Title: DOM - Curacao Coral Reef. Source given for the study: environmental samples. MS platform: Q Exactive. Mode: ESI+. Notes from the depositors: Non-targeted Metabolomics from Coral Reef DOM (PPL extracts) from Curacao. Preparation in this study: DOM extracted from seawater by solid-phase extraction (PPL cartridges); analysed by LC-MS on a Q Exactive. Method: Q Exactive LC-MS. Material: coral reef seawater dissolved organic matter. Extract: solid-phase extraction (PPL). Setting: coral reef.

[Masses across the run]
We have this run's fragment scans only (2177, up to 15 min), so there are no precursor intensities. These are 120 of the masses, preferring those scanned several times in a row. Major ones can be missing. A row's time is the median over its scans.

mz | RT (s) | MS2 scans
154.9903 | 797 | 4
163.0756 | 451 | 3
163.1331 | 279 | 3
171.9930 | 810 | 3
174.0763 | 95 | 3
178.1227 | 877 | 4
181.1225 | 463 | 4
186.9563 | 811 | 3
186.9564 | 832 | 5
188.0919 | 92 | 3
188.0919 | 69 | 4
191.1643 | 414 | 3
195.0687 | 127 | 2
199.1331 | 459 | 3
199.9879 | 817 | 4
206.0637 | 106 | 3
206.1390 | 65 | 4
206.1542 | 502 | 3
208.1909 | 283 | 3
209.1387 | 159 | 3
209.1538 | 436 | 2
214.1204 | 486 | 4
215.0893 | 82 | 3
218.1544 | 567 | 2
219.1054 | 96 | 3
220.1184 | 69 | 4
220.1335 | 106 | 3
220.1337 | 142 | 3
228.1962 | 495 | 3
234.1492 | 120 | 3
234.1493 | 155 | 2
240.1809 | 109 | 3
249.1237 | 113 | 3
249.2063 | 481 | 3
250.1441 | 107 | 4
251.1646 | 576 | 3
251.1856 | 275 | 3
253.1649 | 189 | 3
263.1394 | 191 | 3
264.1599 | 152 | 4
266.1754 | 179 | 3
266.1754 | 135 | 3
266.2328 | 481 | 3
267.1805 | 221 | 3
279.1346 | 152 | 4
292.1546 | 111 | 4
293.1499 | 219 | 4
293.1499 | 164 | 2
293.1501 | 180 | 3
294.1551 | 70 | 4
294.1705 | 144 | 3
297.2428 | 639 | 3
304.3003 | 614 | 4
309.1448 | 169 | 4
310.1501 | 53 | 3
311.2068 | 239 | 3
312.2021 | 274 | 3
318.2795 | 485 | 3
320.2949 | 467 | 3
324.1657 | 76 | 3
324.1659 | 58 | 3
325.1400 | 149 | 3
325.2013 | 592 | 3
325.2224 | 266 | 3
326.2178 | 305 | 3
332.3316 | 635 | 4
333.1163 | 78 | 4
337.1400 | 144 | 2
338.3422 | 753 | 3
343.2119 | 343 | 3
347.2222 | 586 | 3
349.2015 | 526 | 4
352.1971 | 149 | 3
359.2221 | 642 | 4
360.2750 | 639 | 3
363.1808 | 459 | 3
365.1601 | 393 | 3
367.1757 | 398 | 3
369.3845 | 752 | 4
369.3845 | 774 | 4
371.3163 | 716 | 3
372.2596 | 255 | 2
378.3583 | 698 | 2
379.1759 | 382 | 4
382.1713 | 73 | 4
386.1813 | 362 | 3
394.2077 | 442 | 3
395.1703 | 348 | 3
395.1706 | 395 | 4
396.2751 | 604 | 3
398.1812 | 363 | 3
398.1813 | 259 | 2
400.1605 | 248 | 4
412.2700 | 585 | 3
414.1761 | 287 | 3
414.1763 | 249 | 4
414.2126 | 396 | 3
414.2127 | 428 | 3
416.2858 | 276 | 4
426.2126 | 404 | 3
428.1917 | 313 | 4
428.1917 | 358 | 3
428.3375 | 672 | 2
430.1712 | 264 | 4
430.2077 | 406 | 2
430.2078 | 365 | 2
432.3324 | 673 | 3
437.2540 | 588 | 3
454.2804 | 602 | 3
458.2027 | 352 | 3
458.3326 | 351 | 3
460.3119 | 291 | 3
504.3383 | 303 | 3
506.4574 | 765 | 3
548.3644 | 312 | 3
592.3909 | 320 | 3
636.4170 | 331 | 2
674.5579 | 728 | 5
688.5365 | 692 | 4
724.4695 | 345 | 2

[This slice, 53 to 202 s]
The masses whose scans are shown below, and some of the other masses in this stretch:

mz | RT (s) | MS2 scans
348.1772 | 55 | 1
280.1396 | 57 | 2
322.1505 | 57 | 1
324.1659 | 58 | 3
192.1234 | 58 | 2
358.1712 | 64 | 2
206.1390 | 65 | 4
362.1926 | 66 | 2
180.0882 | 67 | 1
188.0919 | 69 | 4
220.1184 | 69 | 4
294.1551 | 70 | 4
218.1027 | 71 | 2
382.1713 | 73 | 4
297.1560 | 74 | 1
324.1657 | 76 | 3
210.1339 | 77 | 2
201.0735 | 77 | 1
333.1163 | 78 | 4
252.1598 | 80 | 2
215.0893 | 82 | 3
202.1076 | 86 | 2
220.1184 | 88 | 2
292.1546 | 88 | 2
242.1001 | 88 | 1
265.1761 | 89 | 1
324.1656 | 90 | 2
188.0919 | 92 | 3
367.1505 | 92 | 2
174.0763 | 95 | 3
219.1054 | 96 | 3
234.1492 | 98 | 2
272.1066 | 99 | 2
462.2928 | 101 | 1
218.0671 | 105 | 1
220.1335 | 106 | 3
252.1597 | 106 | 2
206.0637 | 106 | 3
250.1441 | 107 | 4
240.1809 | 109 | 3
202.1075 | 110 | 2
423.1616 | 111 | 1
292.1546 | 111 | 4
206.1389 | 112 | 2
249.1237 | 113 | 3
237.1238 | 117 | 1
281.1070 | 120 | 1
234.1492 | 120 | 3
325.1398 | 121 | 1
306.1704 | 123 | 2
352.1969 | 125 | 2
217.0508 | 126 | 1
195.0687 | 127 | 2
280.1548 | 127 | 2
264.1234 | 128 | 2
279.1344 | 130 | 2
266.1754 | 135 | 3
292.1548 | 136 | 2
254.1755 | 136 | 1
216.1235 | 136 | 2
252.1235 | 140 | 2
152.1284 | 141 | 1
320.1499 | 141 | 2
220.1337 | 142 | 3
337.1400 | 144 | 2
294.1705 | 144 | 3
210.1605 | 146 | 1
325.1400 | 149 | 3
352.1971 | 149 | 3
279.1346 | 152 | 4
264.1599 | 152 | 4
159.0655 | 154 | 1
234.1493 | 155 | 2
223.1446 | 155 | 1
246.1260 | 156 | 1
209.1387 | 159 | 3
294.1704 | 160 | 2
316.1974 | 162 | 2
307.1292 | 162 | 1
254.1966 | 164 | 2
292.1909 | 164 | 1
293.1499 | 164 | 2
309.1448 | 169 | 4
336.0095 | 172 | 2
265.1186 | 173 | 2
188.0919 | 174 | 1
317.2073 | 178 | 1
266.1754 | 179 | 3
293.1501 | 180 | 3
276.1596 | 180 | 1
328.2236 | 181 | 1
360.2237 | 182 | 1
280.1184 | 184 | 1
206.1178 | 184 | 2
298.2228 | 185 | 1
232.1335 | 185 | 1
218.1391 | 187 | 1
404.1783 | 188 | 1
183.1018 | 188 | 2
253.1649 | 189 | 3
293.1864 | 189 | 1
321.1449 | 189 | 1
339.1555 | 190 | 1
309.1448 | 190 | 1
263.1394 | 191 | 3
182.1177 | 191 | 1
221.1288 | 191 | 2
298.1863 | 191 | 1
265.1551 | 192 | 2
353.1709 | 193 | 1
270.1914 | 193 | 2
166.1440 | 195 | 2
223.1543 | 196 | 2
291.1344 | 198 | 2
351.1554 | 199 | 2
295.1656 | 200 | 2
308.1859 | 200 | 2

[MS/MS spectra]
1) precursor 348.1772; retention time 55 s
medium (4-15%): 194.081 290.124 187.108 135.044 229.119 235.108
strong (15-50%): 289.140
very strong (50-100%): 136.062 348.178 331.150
Ion formula probably C14H26N3O7+.
Assigned peaks:
  m/z 135.044 C8H7O2+
  m/z 187.108 C8H15N2O3+
  m/z 229.119 C10H17N2O4+
  m/z 235.108 C12H15N2O3+
  m/z 289.140 C12H21N2O6+ (loss of C2H5NO)
  m/z 290.124 C12H20NO7+ (loss of C2H6N2)
  m/z 331.150 C14H23N2O7+ (loss of NH3)
  m/z 348.178 C14H26N3O7+ precursor

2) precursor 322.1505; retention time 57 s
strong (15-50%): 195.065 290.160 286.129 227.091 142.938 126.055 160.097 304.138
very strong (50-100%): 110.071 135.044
Ion formula probably C13H24NO8+.
Assigned peaks:
  m/z 126.055 C6H8NO2+
  m/z 135.044 C8H7O2+
  m/z 160.097 C7H14NO3+
  m/z 195.065 C10H11O4+
  m/z 227.091 C11H15O5+
  m/z 286.129 C13H20NO6+ (loss of 2 H2O)

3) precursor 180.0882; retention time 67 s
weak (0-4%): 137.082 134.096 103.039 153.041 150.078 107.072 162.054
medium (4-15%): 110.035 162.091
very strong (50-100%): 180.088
C7H10N5O+; most likely C7H9N5O as [M+H]+. No structure assigned.

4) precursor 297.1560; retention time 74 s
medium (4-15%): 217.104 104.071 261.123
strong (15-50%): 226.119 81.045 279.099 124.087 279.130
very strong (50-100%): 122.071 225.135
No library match. Formula candidates: C13H21N4O4+ 0.38. Small ions: 124.087 C6H10N3+, 122.071 C6H8N3+, 104.071 C4H10NO2+, 81.045 C4H5N2+.

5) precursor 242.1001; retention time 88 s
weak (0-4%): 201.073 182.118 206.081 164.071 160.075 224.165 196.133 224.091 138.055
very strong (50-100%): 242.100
Ion formula probably C9H17NNaO5+. A better scan would help confirm this.

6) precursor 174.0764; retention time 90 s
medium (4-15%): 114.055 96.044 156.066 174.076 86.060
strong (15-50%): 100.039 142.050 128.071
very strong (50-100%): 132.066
C7H12NO4+; most likely C7H11NO4 as [M+H]+. No structure assigned.
Assigned peaks:
  m/z 86.060 C4H8NO+ (loss of C3H4O3)
  m/z 96.044 C5H6NO+ (loss of C2H6O3)
  m/z 100.039 C4H6NO2+ (loss of C3H6O2)
  m/z 114.055 C5H8NO2+ (loss of C2H4O2)
  m/z 128.071 C6H10NO2+ (loss of CH2O2)
  m/z 132.066 C5H10NO3+ (loss of C2H2O)
  m/z 142.050 C6H8NO3+ (loss of CH4O)
  m/z 156.066 C7H10NO3+ (loss of H2O)
  m/z 174.076 C7H12NO4+ precursor

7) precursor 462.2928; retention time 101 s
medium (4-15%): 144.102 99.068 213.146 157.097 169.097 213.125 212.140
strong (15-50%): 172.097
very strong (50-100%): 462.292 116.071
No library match. No confident formula. Small ions: 172.097 C8H14NO3+, 169.097 C8H13N2O2+, 157.097 C7H13N2O2+, 144.102 C7H14NO2+, 116.071 C5H10NO2+.

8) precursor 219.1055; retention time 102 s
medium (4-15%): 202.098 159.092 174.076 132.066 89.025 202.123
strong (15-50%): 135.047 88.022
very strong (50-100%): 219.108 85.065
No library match. Formula candidates: C10H19O3S+ 0.19. Small ions: 85.065 C5H9O+.

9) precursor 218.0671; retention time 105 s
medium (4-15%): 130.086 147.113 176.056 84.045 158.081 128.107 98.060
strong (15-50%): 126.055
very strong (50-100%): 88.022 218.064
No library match. Formula candidates: C9H16NOS2+ 0.29. Small ions: 158.081 C7H12NO3+, 130.086 C6H12NO2+, 126.055 C6H8NO2+, 84.045 C4H6NO+.

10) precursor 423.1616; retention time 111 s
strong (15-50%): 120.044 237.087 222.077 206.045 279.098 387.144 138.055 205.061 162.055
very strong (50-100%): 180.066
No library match. Formula candidates: C16H27N2O11+ 0.54. If right, neutral C16H26N2O11, [M+H]+. Assuming C16H27N2O11+: fragments: 279.098 C13H15N2O5+, 206.045 C10H8NO4+, 205.061 C10H9N2O3+, 180.066 C9H10NO3+, 162.055 C9H8NO2+, 138.055 C7H8NO2+, 120.044 C7H6NO+.

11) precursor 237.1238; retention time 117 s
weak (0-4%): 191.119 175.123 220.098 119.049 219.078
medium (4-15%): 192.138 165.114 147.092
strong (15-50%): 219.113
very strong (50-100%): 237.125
Ion formula probably C12H17N2O3+.
Assigned peaks:
  m/z 119.049 C8H7O+
  m/z 147.092 C9H11N2+ (loss of C3H6O3)
  m/z 175.123 C11H15N2+ (loss of CH2O3)
  m/z 191.119 C11H15N2O+ (loss of CH2O2)
  m/z 219.113 C12H15N2O2+ (loss of H2O)
  m/z 220.098 C12H14NO3+ (loss of NH3)
  m/z 237.125 C12H17N2O3+ precursor

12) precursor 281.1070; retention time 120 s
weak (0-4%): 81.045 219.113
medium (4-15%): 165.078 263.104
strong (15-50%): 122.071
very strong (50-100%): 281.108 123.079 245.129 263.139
C12H17N4O2S+; most likely C12H16N4O2S as [M+H]+. No structure assigned.
Assigned peaks:
  m/z 81.045 C4H5N2+
  m/z 122.071 C6H8N3+
  m/z 123.079 C6H9N3+•
  m/z 165.078 C7H9N4O+
  m/z 219.113 C12H15N2O2+ (loss of H2N2S)
  m/z 281.108 C12H17N4O2S+ precursor
Structure candidates, most likely first:
  Cc1ncc(Cn2c(C)c(CCO)sc2=O)c(N)n1 as [M+H]+ (0.37)
  Cc1ncc(C[n+]2csc(C(O)CO)c2C)c(N)n1 as [M]+ (0.09)
  something else (0.54)

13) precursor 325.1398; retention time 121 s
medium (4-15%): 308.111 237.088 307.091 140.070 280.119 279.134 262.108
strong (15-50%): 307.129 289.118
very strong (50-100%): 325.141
C15H21N2O6+; most likely C15H20N2O6 as [M+H]+. No structure assigned.
Assigned peaks:
  m/z 140.070 C7H10NO2+
  m/z 262.108 C14H16NO4+ (loss of CH5NO2)
  m/z 279.134 C14H19N2O4+ (loss of CH2O2)
  m/z 280.119 C14H18NO5+ (loss of CH3NO)
  m/z 289.118 C15H17N2O4+ (loss of 2 H2O)
  m/z 307.129 C15H19N2O5+ (loss of H2O)
  m/z 325.141 C15H21N2O6+ precursor

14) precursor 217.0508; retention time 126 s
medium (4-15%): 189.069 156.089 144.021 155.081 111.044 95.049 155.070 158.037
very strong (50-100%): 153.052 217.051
C7H14NaO4S+; most likely C7H14O4S as [M+Na]+. No structure assigned. Another ion of the same compound would help confirm this.
Assigned peaks:
  m/z 95.049 C6H7O+
  m/z 111.044 C6H7O2+
  m/z 153.052 C6H10NaO3+ (loss of CH4OS)
  m/z 217.051 C7H14NaO4S+ precursor

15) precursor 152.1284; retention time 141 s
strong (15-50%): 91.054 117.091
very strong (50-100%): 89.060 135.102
[M+NH4]+ of C6H14O3, probably 2-(2-Ethoxyethoxy)ethanol, CCOCCOCCO.
Assigned peaks:
  m/z 89.060 C4H9O2+
  m/z 117.091 C6H13O2+ (loss of H2O + NH3)
  m/z 135.102 C6H15O3+ (loss of NH3)
Structure candidates for C6H14O3 [M+NH4]+, most likely first:
  2-(2-Ethoxyethoxy)ethanol, CCOCCOCCO (0.77)
  something else (0.23)

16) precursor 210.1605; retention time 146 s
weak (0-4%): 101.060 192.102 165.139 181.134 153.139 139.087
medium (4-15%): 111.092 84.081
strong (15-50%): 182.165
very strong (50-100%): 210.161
C11H20N3O+; most likely C11H19N3O as [M+H]+. No structure assigned.
Assigned peaks:
  m/z 84.081 C5H10N+
  m/z 111.092 C6H11N2+ (loss of C5H9NO)
  m/z 139.087 C7H11N2O+ (loss of C4H9N)
  m/z 153.139 C9H17N2+ (loss of C2H3NO)
  m/z 165.139 C10H17N2+ (loss of CH3NO)
  m/z 181.134 C10H17N2O+ (loss of CH3N)
  m/z 182.165 C10H20N3+ (loss of CO)
  m/z 210.161 C11H20N3O+ precursor

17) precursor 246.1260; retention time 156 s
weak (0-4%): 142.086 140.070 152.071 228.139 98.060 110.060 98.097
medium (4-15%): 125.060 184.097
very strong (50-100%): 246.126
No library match. No confident formula. Small ions: 152.071 C8H10NO2+, 142.086 C7H12NO2+, 140.070 C7H10NO2+, 125.060 C7H9O2+, 110.060 C6H8NO+, 98.097 C6H12N+, 98.060 C5H8NO+.

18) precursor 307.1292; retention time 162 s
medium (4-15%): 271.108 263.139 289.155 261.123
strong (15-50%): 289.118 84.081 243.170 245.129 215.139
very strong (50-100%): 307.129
Ion formula probably C15H19N2O5+.
Assigned peaks:
  m/z 84.081 C5H10N+
  m/z 245.129 C14H17N2O2+ (loss of CH2O3)
  m/z 261.123 C14H17N2O3+ (loss of CH2O2)
  m/z 263.139 C14H19N2O3+ (loss of CO2)
  m/z 271.108 C15H15N2O3+ (loss of 2 H2O)
  m/z 289.118 C15H17N2O4+ (loss of H2O)
  m/z 307.129 C15H19N2O5+ precursor

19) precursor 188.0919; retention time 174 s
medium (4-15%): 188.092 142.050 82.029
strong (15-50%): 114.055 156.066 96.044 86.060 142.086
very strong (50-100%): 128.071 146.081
C8H14NO4+; most likely C8H13NO4 as [M+H]+. No structure assigned. A better scan would help confirm this.
Assigned peaks:
  m/z 82.029 C4H4NO+
  m/z 86.060 C4H8NO+
  m/z 96.044 C5H6NO+ (loss of C3H8O3)
  m/z 114.055 C5H8NO2+ (loss of C3H6O2)
  m/z 128.071 C6H10NO2+ (loss of C2H4O2)
  m/z 142.050 C6H8NO3+ (loss of C2H6O)
  m/z 142.086 C7H12NO2+ (loss of CH2O2)
  m/z 146.081 C6H12NO3+ (loss of C2H2O)
  m/z 156.066 C7H10NO3+ (loss of CH4O)
  m/z 188.092 C8H14NO4+ precursor
Structure candidates for C8H13NO4 [M+H]+, most likely first:
  methyl (2S,4R)-1-acetyl-4-hydroxypyrrolidine-2-carboxylate, COC(=O)C1CC(O)CN1C(C)=O (0.08)
  methyl (Z)-2-acetamido-4-methoxybut-2-enoate, COCC=C(NC(C)=O)C(=O)OC (0.06)
  something else (0.86)

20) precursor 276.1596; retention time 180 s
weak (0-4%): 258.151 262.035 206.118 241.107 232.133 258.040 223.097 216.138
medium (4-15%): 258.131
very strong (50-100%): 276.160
Ion formula probably C16H22NO3+.

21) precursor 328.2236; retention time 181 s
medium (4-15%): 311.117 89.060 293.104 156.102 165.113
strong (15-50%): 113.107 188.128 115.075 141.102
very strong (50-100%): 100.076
Ion formula probably C16H30N3O4+.
Assigned peaks:
  m/z 100.076 C5H10NO+
  m/z 113.107 C6H13N2+
  m/z 115.075 C6H11O2+
  m/z 141.102 C7H13N2O+
  m/z 156.102 C8H14NO2+
  m/z 165.113 C7H17O4+
  m/z 188.128 C9H18NO3+

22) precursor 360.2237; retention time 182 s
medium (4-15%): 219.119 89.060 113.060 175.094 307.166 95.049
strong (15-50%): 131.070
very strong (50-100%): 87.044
Ion formula probably C14H34NO9+. Another ion of the same compound would help confirm this.
Assigned peaks:
  m/z 87.044 C4H7O2+
  m/z 89.060 C4H9O2+
  m/z 95.049 C6H7O+
  m/z 113.060 C6H9O2+
  m/z 131.070 C6H11O3+

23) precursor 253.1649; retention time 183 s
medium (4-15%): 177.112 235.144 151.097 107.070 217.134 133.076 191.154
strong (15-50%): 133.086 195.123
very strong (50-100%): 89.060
C11H25O6+; most likely C11H24O6 as [M+H]+. No structure assigned. Class: Organooxygen compounds.
Assigned peaks:
  m/z 89.060 C4H9O2+
  m/z 107.070 C4H11O3+
  m/z 133.086 C6H13O3+
  m/z 151.097 C6H15O4+
  m/z 177.112 C8H17O4+ (loss of C3H8O2)
  m/z 195.123 C8H19O5+ (loss of C3H6O)

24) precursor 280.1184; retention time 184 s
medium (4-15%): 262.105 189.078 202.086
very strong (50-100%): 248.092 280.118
Composition C14H18NO5+; not identified further.
Assigned peaks:
  m/z 202.086 C12H12NO2+ (loss of C2H6O3)
  m/z 248.092 C13H14NO4+ (loss of CH4O)
  m/z 280.118 C14H18NO5+ precursor

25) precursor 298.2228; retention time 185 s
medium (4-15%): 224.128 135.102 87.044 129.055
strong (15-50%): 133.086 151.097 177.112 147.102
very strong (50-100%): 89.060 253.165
C13H32NO6+; most likely C13H28O6 as [M+NH4]+. No structure assigned.
Assigned peaks:
  m/z 87.044 C4H7O2+
  m/z 89.060 C4H9O2+
  m/z 129.055 C6H9O3+
  m/z 133.086 C6H13O3+
  m/z 135.102 C6H15O3+
  m/z 147.102 C7H15O3+
  m/z 151.097 C6H15O4+
  m/z 253.165 C11H25O6+ (loss of C2H7N)

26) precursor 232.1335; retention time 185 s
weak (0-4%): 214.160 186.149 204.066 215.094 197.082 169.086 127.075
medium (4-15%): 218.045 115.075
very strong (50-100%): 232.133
Ion formula probably C14H18NO2+. This spectrum alone may not be enough to confirm it.

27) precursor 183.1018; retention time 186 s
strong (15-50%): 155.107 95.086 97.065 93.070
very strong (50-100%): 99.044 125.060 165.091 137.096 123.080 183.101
Composition C10H15O3+; not identified further. Possibly formed in the source.
Assigned peaks:
  m/z 93.070 C7H9+ (loss of C3H6O3)
  m/z 95.086 C7H11+ (loss of C3H4O3)
  m/z 97.065 C6H9O+ (loss of C4H6O2)
  m/z 99.044 C5H7O2+ (loss of C5H8O)
  m/z 123.080 C8H11O+ (loss of C2H4O2)
  m/z 125.060 C7H9O2+ (loss of C3H6O)
  m/z 137.096 C9H13O+ (loss of CH2O2)
  m/z 155.107 C9H15O2+ (loss of CO)
  m/z 165.091 C10H13O2+ (loss of H2O)
  m/z 183.101 C10H15O3+ precursor

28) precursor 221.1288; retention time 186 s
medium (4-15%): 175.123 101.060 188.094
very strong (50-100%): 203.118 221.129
C12H17N2O2+; most likely C12H16N2O2 as [M+H]+. No structure assigned.
Assigned peaks:
  m/z 101.060 C5H9O2+
  m/z 175.123 C11H15N2+ (loss of CH2O2)
  m/z 203.118 C12H15N2O+ (loss of H2O)
  m/z 221.129 C12H17N2O2+ precursor

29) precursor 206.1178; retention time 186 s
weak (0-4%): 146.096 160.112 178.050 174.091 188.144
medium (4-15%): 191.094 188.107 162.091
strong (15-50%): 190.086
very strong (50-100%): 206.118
Composition C12H16NO2+; not identified further.
Assigned peaks:
  m/z 146.096 C10H12N+ (loss of C2H4O2)
  m/z 160.112 C11H14N+ (loss of CH2O2)
  m/z 162.091 C10H12NO+ (loss of C2H4O)
  m/z 174.091 C11H12NO+ (loss of CH4O)
  m/z 188.107 C12H14NO+ (loss of H2O)
  m/z 190.086 C11H12NO2+ (loss of CH4)
  m/z 191.094 C11H13NO2+•
  m/z 206.118 C12H16NO2+ precursor

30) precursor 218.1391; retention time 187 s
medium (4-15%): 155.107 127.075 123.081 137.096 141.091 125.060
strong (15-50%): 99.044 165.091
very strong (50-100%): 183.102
C10H20NO4+; most likely C10H16O4 as [M+NH4]+. No structure assigned.
Assigned peaks:
  m/z 99.044 C5H7O2+
  m/z 123.081 C8H11O+
  m/z 125.060 C7H9O2+
  m/z 127.075 C7H11O2+ (loss of C3H9NO2)
  m/z 137.096 C9H13O+
  m/z 141.091 C8H13O2+ (loss of C2H7NO2)
  m/z 155.107 C9H15O2+ (loss of CH5NO2)
  m/z 165.091 C10H13O2+ (loss of 2 H2O + NH3)
  m/z 183.102 C10H15O3+ (loss of H2O + NH3)
Structure candidates for C10H16O4 [M+NH4]+, most likely first:
  6,9-dioxo-decanoic acid, CC(=O)CCC(=O)CCCCC(=O)O (0.44)
  something else (0.56)

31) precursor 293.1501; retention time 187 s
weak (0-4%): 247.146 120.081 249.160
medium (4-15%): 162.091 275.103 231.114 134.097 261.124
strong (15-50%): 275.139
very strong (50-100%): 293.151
Composition C15H21N2O4+; not identified further. Possibly formed in the source.
Assigned peaks:
  m/z 120.081 C8H10N+
  m/z 134.097 C9H12N+
  m/z 162.091 C10H12NO+
  m/z 231.114 C13H15N2O2+ (loss of C2H6O2)
  m/z 249.160 C14H21N2O2+ (loss of CO2)
  m/z 261.124 C14H17N2O3+ (loss of CH4O)
  m/z 275.139 C15H19N2O3+ (loss of H2O)
  m/z 293.151 C15H21N2O4+ precursor

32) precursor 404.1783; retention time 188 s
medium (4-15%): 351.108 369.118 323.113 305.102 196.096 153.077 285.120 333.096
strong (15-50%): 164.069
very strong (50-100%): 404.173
Likely metal adduct ion.

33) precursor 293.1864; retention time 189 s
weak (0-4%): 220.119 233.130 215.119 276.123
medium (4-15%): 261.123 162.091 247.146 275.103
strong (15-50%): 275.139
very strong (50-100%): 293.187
Ion formula probably C16H25N2O3+. This spectrum alone may not be enough to confirm it.

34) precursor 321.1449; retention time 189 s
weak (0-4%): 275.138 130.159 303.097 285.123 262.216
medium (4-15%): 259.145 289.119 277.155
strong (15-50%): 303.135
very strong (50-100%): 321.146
Composition C16H21N2O5+; not identified further.
Assigned peaks:
  m/z 259.145 C15H19N2O2+ (loss of CH2O3)
  m/z 275.138 C15H19N2O3+ (loss of CH2O2)
  m/z 277.155 C15H21N2O3+ (loss of CO2)
  m/z 285.123 C16H17N2O3+ (loss of 2 H2O)
  m/z 289.119 C15H17N2O4+ (loss of CH4O)
  m/z 303.135 C16H19N2O4+ (loss of H2O)
  m/z 321.146 C16H21N2O5+ precursor

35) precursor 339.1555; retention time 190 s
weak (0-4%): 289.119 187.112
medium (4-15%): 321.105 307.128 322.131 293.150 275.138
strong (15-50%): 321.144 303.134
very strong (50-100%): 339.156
Composition C16H23N2O6+; not identified further.
Assigned peaks:
  m/z 187.112 C13H15O+
  m/z 289.119 C15H17N2O4+
  m/z 293.150 C15H21N2O4+ (loss of CH2O2)
  m/z 303.134 C16H19N2O4+ (loss of 2 H2O)
  m/z 307.128 C15H19N2O5+ (loss of CH4O)
  m/z 321.144 C16H21N2O5+ (loss of H2O)
  m/z 339.156 C16H23N2O6+ precursor
Structure candidates for C16H22N2O6 [M+H]+, most likely first:
  Pyriferine b, C=C1CCC(OC)C(=O)C1=C(O)C1(C)NC(=O)CCC(N)C(=O)O1 (0.13)
  something else (0.87)

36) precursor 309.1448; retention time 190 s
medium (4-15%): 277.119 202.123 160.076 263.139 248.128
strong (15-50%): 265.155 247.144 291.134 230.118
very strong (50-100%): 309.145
Composition C15H21N2O5+; not identified further.
Assigned peaks:
  m/z 160.076 C10H10NO+
  m/z 202.123 C13H16NO+
  m/z 230.118 C14H16NO2+ (loss of CH5NO3)
  m/z 247.144 C14H19N2O2+ (loss of CH2O3)
  m/z 248.128 C14H18NO3+ (loss of CH3NO2)
  m/z 263.139 C14H19N2O3+ (loss of CH2O2)
  m/z 265.155 C14H21N2O3+ (loss of CO2)
  m/z 277.119 C14H17N2O4+ (loss of CH4O)
  m/z 291.134 C15H19N2O4+ (loss of H2O)
  m/z 309.145 C15H21N2O5+ precursor

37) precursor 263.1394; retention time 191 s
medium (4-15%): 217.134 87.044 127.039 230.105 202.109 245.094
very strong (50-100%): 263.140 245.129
Composition C14H19N2O3+; not identified further. Possibly formed in the source.
Assigned peaks:
  m/z 87.044 C4H7O2+
  m/z 127.039 C6H7O3+
  m/z 217.134 C13H17N2O+ (loss of CH2O2)
  m/z 245.129 C14H17N2O2+ (loss of H2O)
  m/z 263.140 C14H19N2O3+ precursor

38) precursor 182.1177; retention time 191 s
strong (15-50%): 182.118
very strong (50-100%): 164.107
C10H16NO2+; most likely C10H15NO2 as [M+H]+. No structure assigned.
Assigned peaks:
  m/z 164.107 C10H14NO+ (loss of H2O)
  m/z 182.118 C10H16NO2+ precursor

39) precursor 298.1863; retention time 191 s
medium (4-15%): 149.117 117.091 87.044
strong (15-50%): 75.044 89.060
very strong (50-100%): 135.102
C12H28NO7+; most likely C12H24O7 as [M+NH4]+. No structure assigned.
Assigned peaks:
  m/z 75.044 C3H7O2+
  m/z 87.044 C4H7O2+
  m/z 89.060 C4H9O2+
  m/z 117.091 C6H13O2+
  m/z 135.102 C6H15O3+
  m/z 149.117 C7H17O3+

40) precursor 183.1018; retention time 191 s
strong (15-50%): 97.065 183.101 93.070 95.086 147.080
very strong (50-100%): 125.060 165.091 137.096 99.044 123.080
Comes out with scan 30, and together they fit one molecule, C10H16O4, as [M+NH4]+ there and [M+H-H2O]+ here. The ion is then C10H15O3+.
Assigned peaks:
  m/z 93.070 C7H9+ (loss of C3H6O3)
  m/z 95.086 C7H11+ (loss of C3H4O3)
  m/z 97.065 C6H9O+ (loss of C4H6O2)
  m/z 99.044 C5H7O2+ (loss of C5H8O)
  m/z 123.080 C8H11O+ (loss of C2H4O2)
  m/z 125.060 C7H9O2+ (loss of C3H6O)
  m/z 137.096 C9H13O+ (loss of CH2O2)
  m/z 147.080 C10H11O+ (loss of 2 H2O)
  m/z 165.091 C10H13O2+ (loss of H2O)
  m/z 183.101 C10H15O3+ precursor

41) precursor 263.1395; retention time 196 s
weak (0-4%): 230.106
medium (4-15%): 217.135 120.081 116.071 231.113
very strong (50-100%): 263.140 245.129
Composition C14H19N2O3+; not identified further.
Assigned peaks:
  m/z 116.071 C5H10NO2+
  m/z 120.081 C8H10N+
  m/z 231.113 C13H15N2O2+ (loss of CH4O)
  m/z 245.129 C14H17N2O2+ (loss of H2O)
  m/z 263.140 C14H19N2O3+ precursor

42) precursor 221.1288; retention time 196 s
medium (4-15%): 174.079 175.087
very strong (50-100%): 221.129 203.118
C12H17N2O2+; most likely C12H16N2O2 as [M+H]+. No structure assigned.
Assigned peaks:
  m/z 174.079 C10H10N2O+•
  m/z 175.087 C10H11N2O+ (loss of C2H6O)
  m/z 203.118 C12H15N2O+ (loss of H2O)
  m/z 221.129 C12H17N2O2+ precursor

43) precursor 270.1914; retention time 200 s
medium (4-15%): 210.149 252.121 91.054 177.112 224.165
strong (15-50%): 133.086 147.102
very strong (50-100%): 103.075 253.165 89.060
This mass peaks at the same time as that of scan 23, and the two masses fit one molecule, C11H24O6, as [M+H]+ there and [M+NH4]+ here. 2,5,8,11,14-Pentaoxahexadecan-16-ol, COCCOCCOCCOCCOCCO; C11H24O6, [M+NH4]+. No standard was run.
Assigned peaks:
  m/z 89.060 C4H9O2+
  m/z 91.054 C7H7+
  m/z 103.075 C5H11O2+ (*CCOCCOC)
  m/z 133.086 C6H13O3+
  m/z 147.102 C7H15O3+ (*CCOCCOCCOC)
  m/z 177.112 C8H17O4+
  m/z 253.165 C11H25O6+ (loss of NH3)
Structure candidates for C11H24O6 [M+NH4]+, most likely first:
  2,5,8,11,14-Pentaoxahexadecan-16-ol, COCCOCCOCCOCCOCCO (0.91)
  something else (0.09)

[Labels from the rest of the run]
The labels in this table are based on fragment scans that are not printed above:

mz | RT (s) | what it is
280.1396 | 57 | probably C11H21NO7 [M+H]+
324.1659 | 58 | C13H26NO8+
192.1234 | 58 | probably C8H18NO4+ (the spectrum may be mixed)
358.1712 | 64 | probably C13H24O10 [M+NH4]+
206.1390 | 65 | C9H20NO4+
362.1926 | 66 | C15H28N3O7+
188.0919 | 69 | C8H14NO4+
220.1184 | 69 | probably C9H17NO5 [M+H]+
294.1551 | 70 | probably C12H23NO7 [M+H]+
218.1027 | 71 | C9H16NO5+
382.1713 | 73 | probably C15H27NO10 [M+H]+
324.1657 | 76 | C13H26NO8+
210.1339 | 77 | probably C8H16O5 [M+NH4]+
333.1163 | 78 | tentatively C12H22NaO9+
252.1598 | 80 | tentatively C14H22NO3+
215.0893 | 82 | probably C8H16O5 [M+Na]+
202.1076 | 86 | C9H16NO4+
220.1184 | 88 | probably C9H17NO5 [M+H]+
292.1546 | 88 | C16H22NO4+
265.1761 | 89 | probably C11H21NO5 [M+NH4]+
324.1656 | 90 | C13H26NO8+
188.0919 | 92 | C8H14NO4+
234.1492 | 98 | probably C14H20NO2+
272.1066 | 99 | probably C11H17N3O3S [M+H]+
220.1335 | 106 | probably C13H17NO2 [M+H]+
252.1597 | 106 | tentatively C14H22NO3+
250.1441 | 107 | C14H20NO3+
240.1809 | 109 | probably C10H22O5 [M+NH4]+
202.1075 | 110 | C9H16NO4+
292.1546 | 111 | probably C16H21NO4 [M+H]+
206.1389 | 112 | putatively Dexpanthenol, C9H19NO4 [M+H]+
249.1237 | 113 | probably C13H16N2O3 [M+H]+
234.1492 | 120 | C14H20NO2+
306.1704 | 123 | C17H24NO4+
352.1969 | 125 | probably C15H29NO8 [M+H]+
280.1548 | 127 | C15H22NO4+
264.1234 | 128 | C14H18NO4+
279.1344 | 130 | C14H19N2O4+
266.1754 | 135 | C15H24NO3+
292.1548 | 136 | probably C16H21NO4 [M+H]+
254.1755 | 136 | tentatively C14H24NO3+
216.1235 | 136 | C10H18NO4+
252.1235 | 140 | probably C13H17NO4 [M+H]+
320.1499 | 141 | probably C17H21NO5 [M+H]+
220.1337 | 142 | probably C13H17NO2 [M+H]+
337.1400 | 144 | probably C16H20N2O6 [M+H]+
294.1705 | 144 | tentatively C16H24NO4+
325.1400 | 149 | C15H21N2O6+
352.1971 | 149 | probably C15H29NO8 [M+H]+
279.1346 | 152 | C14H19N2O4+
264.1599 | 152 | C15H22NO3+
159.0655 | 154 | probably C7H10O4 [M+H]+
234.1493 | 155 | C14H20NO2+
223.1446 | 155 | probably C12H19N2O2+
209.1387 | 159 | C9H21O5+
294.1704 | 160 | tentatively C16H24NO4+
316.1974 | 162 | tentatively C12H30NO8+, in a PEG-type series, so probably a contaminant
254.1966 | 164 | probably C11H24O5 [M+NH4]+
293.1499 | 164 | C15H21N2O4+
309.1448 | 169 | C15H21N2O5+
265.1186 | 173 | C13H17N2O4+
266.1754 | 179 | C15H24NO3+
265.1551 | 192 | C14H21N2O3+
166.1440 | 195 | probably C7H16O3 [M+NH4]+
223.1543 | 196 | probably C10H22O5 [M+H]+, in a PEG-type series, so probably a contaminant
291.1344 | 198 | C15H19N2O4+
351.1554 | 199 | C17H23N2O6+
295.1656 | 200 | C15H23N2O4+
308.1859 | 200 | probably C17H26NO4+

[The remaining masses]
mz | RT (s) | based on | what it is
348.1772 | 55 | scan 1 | tentatively C14H26N3O7+
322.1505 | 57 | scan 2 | tentatively C13H24NO8+
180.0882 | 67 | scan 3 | probably C7H9N5O [M+H]+
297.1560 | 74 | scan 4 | unassigned
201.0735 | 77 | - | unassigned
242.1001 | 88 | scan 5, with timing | probably [M+Na]+ of the molecule that gives 220.1184 (C9H17NO5)
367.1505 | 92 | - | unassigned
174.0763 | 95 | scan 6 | probably C7H11NO4 [M+H]+
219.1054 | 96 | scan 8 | unassigned
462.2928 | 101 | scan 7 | unassigned
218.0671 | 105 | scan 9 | unassigned
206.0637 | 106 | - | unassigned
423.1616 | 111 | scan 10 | unassigned
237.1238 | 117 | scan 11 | tentatively C12H17N2O3+
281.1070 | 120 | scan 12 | probably C12H16N4O2S [M+H]+
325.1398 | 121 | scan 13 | probably C15H20N2O6 [M+H]+
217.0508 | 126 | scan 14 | probably C7H14O4S [M+Na]+
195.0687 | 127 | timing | probably [M+H]+ of the molecule that gives 217.0508 (C7H14O4S)
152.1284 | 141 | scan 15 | likely 2-(2-Ethoxyethoxy)ethanol, C6H14O3 [M+NH4]+, usually a lab contaminant
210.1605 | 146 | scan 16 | probably C11H19N3O [M+H]+
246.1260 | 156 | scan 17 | unassigned
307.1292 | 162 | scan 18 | tentatively C15H19N2O5+
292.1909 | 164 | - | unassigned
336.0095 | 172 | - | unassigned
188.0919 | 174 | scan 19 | probably C8H13NO4 [M+H]+
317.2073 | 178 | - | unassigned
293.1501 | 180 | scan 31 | C15H21N2O4+
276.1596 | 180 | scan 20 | tentatively C16H22NO3+
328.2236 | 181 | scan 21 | tentatively C16H30N3O4+
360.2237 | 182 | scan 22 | tentatively C14H34NO9+, in a PEG-type series, so probably a contaminant
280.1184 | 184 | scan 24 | C14H18NO5+
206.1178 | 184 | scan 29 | C12H16NO2+
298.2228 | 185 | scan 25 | probably C13H28O6 [M+NH4]+
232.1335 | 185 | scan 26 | tentatively C14H18NO2+
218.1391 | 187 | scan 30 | probably C10H16O4 [M+NH4]+
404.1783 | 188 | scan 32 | probably a metal adduct ion
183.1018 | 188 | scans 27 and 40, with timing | probably [M+H-H2O]+ of the molecule that gives 218.1391 (C10H16O4)
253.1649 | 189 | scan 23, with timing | probably [M+H]+ of the molecule that gives 270.1914 (2,5,8,11,14-Pentaoxahexadecan-16-ol), usually a lab contaminant
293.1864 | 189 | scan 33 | tentatively C16H25N2O3+
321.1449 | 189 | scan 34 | C16H21N2O5+
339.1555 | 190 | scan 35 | C16H23N2O6+
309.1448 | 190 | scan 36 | C15H21N2O5+
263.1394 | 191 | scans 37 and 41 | C14H19N2O3+
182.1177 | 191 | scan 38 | probably C10H15NO2 [M+H]+
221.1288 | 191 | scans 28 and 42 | probably C12H16N2O2 [M+H]+
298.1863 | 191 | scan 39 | probably C12H24O7 [M+NH4]+
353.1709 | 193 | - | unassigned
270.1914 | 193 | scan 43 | 2,5,8,11,14-Pentaoxahexadecan-16-ol, C11H24O6 [M+NH4]+, usually a lab contaminant

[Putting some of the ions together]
- At 88 s, 2 masses probably come from one molecule, C9H17NO5: 220.1184 [M+H]+ and 242.1001 [M+Na]+.
- At 126 s, 2 masses probably come from one molecule, C7H14O4S: 217.0508 [M+Na]+ and 195.0687 [M+H]+.
- At 187 s, 2 masses probably come from one molecule, C10H16O4: 218.1391 [M+NH4]+ and 183.1018 [M+H-H2O]+.
- At 193 s, 2 masses probably come from one molecule, 2,5,8,11,14-Pentaoxahexadecan-16-ol (C11H24O6), usually a lab contaminant: 270.1914 [M+NH4]+ and 253.1649 [M+H]+.